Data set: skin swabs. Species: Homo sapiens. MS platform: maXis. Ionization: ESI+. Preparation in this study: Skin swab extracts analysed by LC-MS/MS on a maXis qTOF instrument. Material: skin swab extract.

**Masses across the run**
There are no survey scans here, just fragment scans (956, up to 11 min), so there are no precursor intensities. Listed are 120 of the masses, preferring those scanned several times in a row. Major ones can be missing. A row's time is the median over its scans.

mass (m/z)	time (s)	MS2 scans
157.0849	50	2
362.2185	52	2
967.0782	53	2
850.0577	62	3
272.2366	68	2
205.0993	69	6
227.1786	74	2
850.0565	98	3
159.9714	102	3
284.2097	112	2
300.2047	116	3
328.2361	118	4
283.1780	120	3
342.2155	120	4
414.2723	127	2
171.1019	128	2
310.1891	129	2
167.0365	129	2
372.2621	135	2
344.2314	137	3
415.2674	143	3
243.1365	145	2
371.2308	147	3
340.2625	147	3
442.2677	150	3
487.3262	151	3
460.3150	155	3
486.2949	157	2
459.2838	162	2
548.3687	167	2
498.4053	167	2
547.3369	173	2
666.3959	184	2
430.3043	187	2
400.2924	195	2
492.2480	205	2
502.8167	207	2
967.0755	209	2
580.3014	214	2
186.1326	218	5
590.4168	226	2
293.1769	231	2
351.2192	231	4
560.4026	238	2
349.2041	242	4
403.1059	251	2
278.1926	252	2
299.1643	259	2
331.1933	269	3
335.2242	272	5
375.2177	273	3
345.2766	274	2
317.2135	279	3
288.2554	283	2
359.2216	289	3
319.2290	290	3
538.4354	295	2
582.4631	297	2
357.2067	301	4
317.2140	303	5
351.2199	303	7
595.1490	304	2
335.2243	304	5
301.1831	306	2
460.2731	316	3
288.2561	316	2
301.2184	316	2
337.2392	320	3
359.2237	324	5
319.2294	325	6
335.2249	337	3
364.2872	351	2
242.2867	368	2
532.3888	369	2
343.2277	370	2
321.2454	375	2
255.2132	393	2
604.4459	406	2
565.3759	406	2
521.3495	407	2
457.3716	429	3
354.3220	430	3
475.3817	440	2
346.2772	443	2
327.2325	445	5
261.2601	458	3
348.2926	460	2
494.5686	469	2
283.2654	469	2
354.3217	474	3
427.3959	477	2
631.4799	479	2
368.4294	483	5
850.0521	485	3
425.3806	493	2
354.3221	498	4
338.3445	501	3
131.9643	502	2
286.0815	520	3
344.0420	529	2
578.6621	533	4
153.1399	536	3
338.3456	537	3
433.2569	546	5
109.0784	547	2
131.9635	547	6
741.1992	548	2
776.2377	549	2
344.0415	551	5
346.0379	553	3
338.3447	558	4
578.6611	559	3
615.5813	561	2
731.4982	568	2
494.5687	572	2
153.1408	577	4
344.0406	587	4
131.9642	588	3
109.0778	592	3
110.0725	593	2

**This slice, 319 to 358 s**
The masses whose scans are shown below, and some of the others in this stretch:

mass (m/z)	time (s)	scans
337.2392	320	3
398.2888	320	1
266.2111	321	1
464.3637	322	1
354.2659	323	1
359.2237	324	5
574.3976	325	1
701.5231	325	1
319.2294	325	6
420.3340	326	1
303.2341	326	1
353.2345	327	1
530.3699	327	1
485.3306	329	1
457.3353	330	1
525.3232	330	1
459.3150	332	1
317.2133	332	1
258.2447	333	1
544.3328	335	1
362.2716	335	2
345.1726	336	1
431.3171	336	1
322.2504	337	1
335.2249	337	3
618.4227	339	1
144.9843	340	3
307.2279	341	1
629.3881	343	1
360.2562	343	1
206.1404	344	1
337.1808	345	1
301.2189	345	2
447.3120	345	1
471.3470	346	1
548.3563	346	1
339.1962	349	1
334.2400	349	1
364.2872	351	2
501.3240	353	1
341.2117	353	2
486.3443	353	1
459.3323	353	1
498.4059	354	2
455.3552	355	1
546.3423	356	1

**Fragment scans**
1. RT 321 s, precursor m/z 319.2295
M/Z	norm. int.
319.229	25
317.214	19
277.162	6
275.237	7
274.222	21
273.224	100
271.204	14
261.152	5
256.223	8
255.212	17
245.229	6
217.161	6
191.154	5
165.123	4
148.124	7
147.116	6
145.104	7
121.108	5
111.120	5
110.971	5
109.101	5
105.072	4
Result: The ion is C20H31O3+. A better scan would help confirm this.
Assigned peaks: 109.101 = C8H13+; 147.116 = C11H15+; 217.161 = C15H21O+; 245.229 = C18H29+ (loss of C2H2O3); 255.212 = C19H27+ (loss of CH2O2 + H2O); 271.204 = C19H27O+ (loss of CH4O2); 273.224 = C19H29O+ (loss of CH2O2); 275.237 = C19H31O+ (loss of CO2); 319.229 = C20H31O3+ (precursor)
Candidates for C20H30O3 [M+H]+, with the chance of each: Isosteviol, CC12CCC3C(CCC4C(C)(C(=O)O)CCCC34C)(CC1=O)C2 0.22; Steviol, C=C1CC23CCC4C(C)(C(=O)O)CCCC4(C)C2CCC1(O)C3 0.04; something else 0.74

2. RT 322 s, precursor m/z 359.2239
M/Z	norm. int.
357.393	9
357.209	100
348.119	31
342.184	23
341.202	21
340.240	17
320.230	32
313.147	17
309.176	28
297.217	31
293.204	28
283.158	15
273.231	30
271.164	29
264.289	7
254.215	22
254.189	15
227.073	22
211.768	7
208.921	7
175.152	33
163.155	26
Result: Best ion formula, uncertain: C22H31O4+. A better scan would help confirm this.

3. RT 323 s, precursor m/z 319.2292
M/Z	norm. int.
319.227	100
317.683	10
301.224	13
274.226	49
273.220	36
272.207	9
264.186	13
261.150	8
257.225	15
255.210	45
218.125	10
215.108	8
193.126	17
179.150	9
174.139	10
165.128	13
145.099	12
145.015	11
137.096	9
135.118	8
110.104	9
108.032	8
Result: Best ion formula, uncertain: C20H31O3+.
Assigned peaks: 135.118 = C10H15+; 137.096 = C9H13O+; 165.128 = C11H17O+; 255.210 = C19H27+ (loss of CH2O2 + H2O); 257.225 = C19H29+ (loss of CH2O3); 261.150 = C16H21O3+ (loss of C4H10); 273.220 = C19H29O+ (loss of CH2O2); 319.227 = C20H31O3+ (precursor)

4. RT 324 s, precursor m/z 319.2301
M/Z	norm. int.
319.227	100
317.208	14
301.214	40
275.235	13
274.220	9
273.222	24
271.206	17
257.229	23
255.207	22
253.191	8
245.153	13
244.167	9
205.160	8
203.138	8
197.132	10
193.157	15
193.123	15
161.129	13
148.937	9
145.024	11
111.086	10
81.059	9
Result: The ion is C20H31O3+. A better scan would help confirm this.

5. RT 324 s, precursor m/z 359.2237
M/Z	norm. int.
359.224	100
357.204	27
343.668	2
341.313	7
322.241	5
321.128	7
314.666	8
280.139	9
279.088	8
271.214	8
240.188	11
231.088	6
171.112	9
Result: Best ion formula, uncertain: C22H31O4+. A better scan would help confirm this.

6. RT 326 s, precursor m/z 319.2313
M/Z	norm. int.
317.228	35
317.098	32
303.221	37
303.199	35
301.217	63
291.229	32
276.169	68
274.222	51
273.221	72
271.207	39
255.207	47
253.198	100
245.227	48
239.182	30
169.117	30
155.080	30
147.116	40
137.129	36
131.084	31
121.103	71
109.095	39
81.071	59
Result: Fragments with one fitting formula: 81.071 C6H9+.

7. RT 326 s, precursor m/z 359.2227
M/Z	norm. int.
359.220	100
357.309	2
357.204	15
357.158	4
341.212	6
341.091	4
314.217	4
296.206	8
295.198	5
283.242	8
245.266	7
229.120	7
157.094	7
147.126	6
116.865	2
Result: The ion is C20H32NaO4+. A better scan would help confirm this.

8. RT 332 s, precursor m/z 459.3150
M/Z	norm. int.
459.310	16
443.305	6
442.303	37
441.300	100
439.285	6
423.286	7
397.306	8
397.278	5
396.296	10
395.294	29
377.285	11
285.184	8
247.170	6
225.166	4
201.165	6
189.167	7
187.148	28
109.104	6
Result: C28H43O5+; most likely C28H42O5 as [M+H]+. No structure assigned.
Assigned peaks: 187.148 = C14H19+; 201.165 = C15H21+; 225.166 = C17H21+; 247.170 = C16H23O2+; 285.184 = C19H25O2+; 377.285 = C27H37O+; 395.294 = C27H39O2+ (loss of CH2O2 + H2O); 397.306 = C27H41O2+ (loss of CH2O3); 423.286 = C28H39O3+ (loss of 2 H2O); 441.300 = C28H41O4+ (loss of H2O); 459.310 = C28H43O5+ (precursor)

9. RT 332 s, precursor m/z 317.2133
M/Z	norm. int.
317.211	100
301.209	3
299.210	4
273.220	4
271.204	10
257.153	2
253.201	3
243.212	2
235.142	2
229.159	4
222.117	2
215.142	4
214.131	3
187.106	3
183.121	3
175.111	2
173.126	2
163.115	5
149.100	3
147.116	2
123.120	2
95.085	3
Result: Best ion formula, uncertain: C20H29O3+.

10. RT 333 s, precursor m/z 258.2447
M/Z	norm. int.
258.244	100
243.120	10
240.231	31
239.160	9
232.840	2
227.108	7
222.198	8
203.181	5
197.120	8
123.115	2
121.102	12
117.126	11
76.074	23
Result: Best ion formula, uncertain: C15H32NO2+.
Assigned peaks: 76.074 = C3H10NO+; 117.126 = C7H17O+; 121.102 = C9H13+; 123.115 = C9H15+; 240.231 = C15H30NO+ (loss of H2O); 258.244 = C15H32NO2+ (precursor)
Candidates for C15H31NO2 [M+H]+, with the chance of each: Lauric isopropanolamide, CCCCCCCCCCCC(=O)NCC(C)O 0.38; N-(3-hydroxypropyl)dodecanamide, CCCCCCCCCCCC(=O)NCCCO 0.04; something else 0.58

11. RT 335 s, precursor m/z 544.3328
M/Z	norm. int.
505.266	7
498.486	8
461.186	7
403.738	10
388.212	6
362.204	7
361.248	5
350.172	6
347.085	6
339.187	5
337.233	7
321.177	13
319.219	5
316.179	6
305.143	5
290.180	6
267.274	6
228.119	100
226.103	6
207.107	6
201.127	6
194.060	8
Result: Best ion formula, uncertain: C28H51NO7P+. A better scan would help confirm this. Much of the strong signal is not assigned to this ion.

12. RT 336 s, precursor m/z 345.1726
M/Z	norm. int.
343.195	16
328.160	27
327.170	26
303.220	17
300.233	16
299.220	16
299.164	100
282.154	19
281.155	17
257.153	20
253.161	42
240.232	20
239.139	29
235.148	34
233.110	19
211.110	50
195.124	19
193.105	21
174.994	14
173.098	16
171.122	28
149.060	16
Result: Best ion formula, uncertain: C20H25O5+.

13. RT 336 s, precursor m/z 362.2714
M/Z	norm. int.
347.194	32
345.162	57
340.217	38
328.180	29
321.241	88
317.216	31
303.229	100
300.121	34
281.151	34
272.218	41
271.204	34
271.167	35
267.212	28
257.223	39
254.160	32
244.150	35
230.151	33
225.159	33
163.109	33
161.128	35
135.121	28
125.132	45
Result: Precursor loses C2H7N to 317.216. Fragments with one fitting formula: 125.132 C9H17+.

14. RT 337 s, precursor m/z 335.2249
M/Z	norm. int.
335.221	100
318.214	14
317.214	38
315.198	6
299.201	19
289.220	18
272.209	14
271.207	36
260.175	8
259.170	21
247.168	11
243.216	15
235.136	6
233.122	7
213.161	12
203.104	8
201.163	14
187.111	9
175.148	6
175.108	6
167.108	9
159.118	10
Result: C20H31O4+; most likely C20H30O4 as [M+H]+. No structure assigned. A better scan would help confirm this.
Assigned peaks: 159.118 = C12H15+; 167.108 = C10H15O2+; 175.148 = C13H19+; 187.111 = C13H15O+; 201.163 = C15H21+; 247.168 = C16H23O2+ (loss of C4H8O2); 259.170 = C17H23O2+ (loss of C3H8O2); 271.207 = C19H27O+ (loss of CH2O2 + H2O); 299.201 = C20H27O2+ (loss of 2 H2O); 317.214 = C20H29O3+ (loss of H2O); 335.221 = C20H31O4+ (precursor)
Candidates for C20H30O4 [M+H]+, with the chance of each: Agathic acid, C=C1CCC2C(C)(C(=O)O)CCCC2(C)C1CCC(C)=CC(=O)O 0.07; CC1(C(=O)O)CCCC2(C)C3CCC4CC3(CCC12)CC4C(=O)O 0.06; something else 0.87

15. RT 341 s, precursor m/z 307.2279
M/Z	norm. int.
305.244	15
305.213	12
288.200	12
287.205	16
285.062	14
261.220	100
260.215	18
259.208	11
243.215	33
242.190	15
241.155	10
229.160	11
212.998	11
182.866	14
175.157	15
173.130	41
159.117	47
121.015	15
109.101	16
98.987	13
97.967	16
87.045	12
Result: Best ion formula, uncertain: C19H31O3+.

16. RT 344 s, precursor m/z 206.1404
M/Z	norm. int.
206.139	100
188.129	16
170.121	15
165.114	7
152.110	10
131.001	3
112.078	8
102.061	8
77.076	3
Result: The ion is C9H20NO4+. A better scan would help confirm this.

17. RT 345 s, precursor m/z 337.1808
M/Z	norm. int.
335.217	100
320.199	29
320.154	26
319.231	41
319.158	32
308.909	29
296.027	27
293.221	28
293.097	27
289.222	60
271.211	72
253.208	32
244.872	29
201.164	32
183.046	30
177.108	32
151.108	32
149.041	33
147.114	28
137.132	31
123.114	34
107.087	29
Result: The ion is C20H26NaO3+. This ion alone may not settle the call. Much of the strong signal is not assigned to this ion.

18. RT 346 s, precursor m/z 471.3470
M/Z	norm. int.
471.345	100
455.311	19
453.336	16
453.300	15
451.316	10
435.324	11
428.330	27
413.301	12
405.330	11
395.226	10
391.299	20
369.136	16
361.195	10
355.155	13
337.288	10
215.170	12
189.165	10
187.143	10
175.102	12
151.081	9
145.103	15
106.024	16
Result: Best ion formula, uncertain: C30H47O4+.

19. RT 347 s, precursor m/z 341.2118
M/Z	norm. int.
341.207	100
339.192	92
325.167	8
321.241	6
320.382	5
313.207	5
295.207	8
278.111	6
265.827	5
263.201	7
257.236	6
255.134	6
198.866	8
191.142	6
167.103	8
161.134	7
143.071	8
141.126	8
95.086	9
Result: The ion is C20H30NaO3+. This ion alone may not settle the call.

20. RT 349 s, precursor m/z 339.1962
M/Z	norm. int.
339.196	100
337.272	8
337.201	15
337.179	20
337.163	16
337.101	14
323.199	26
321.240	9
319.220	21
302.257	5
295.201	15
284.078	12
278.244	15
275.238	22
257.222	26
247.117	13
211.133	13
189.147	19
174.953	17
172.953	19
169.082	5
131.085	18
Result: The ion is C20H28NaO3+. This ion alone may not settle the call.

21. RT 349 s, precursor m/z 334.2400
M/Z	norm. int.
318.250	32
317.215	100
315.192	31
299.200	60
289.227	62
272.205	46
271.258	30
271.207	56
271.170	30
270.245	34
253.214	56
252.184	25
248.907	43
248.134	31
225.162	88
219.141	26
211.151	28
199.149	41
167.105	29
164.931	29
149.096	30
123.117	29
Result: Best ion formula, uncertain: C20H32NO3+. A better scan would help confirm this.

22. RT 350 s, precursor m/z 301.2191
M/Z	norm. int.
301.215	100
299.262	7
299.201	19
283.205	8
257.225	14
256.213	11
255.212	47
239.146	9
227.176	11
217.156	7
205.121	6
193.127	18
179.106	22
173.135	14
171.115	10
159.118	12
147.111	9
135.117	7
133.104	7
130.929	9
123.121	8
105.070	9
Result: The ion is C20H29O2+. A better scan would help confirm this.
Assigned peaks: 105.070 = C8H9+; 135.117 = C10H15+; 159.118 = C12H15+; 171.115 = C13H15+; 179.106 = C11H15O2+; 205.121 = C13H17O2+ (loss of C7H12); 217.156 = C15H21O+ (loss of C5H8O); 239.146 = C17H19O+; 255.212 = C19H27+ (loss of CH2O2); 257.225 = C19H29+ (loss of CO2); 283.205 = C20H27O+ (loss of H2O); 301.215 = C20H29O2+ (precursor)

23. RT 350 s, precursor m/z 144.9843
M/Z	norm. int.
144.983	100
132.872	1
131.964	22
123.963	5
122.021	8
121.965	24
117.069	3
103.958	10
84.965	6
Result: Reads as chromium adduct ion (CrC2H7NO3+). A better scan would help confirm this.

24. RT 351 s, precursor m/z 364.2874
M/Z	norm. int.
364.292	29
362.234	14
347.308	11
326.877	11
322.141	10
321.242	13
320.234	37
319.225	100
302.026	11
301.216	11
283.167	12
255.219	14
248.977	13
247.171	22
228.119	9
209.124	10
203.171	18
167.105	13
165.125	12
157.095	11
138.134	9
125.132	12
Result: Fragments with one fitting formula: 125.132 C9H17+. Tentative formulas, best first: C22H38NO3+, score 0.22.

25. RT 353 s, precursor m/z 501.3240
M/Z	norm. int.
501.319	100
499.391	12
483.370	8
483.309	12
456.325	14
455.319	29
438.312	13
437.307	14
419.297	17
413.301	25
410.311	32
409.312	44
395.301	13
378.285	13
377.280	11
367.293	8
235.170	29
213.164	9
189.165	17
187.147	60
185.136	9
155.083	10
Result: Best ion formula, uncertain: C30H45O6+.
Assigned peaks: 187.147 = C14H19+; 189.165 = C14H21+; 213.164 = C16H21+; 235.170 = C15H23O2+; 377.280 = C27H37O+; 409.312 = C28H41O2+ (loss of C2H4O4); 413.301 = C27H41O3+ (loss of C3H4O3); 419.297 = C29H39O2+; 437.307 = C29H41O3+ (loss of CH2O2 + H2O); 455.319 = C29H43O4+ (loss of CH2O2); 483.309 = C30H43O5+ (loss of H2O); 501.319 = C30H45O6+ (precursor)

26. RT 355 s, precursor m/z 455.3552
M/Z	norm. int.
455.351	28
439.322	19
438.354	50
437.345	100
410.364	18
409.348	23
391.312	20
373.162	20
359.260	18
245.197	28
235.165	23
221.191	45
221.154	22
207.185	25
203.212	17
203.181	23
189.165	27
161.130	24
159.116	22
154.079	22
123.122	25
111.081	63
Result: Best ion formula, uncertain: C30H47O3+.
Assigned peaks: 111.081 = C7H11O+; 159.116 = C12H15+; 189.165 = C14H21+; 203.181 = C15H23+; 221.154 = C14H21O2+; 221.191 = C15H25O+; 359.260 = C23H35O3+ (loss of C7H12); 409.348 = C29H45O+ (loss of CH2O2); 437.345 = C30H45O2+ (loss of H2O); 439.322 = C29H43O3+ (loss of CH4); 455.351 = C30H47O3+ (precursor)

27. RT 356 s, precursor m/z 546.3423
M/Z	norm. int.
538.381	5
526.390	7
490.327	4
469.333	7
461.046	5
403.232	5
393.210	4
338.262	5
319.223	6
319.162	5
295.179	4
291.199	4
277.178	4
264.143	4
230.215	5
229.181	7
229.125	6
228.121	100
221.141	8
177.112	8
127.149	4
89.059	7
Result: Fragments with one fitting formula: 89.059 C4H9O2+. Tentative formulas, best first: C31H48NO7+, score 0.31.

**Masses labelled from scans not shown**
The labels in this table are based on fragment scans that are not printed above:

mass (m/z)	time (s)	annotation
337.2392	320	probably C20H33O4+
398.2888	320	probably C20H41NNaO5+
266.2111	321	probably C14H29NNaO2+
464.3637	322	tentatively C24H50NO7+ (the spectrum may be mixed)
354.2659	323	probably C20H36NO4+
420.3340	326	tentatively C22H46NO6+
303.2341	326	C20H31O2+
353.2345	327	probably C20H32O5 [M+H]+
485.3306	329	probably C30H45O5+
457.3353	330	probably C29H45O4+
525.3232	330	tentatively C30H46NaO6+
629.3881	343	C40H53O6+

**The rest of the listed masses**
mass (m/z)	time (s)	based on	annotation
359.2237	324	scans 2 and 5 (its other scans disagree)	tentatively C22H31O4+
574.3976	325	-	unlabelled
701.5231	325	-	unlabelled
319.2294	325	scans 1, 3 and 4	probably C20H31O3+
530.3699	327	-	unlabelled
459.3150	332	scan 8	probably C28H42O5 [M+H]+
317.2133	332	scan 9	tentatively C20H29O3+
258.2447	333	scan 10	tentatively C15H32NO2+
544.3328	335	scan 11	tentatively C28H51NO7P+ (the spectrum may be mixed)
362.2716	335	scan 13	unlabelled
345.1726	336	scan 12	tentatively C20H25O5+
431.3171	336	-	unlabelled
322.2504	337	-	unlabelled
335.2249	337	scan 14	probably C20H30O4 [M+H]+
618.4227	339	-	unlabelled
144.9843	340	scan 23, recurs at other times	probably a chromium adduct ion (perhaps background, or a peak's tail)
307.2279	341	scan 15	tentatively C19H31O3+
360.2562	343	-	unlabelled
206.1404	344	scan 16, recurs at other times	probably C9H20NO4+ (perhaps background, or a peak's tail)
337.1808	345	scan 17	probably C20H26NaO3+ (the spectrum may be mixed)
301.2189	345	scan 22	probably C20H29O2+
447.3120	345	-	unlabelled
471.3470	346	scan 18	tentatively C30H47O4+
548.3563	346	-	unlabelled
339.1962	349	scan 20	probably C20H28NaO3+
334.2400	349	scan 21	tentatively C20H32NO3+
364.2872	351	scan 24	unlabelled
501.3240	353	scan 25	tentatively C30H45O6+
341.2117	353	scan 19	probably C20H30NaO3+
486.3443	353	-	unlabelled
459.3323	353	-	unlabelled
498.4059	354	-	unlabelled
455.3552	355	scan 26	tentatively C30H47O3+
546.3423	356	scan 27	unlabelled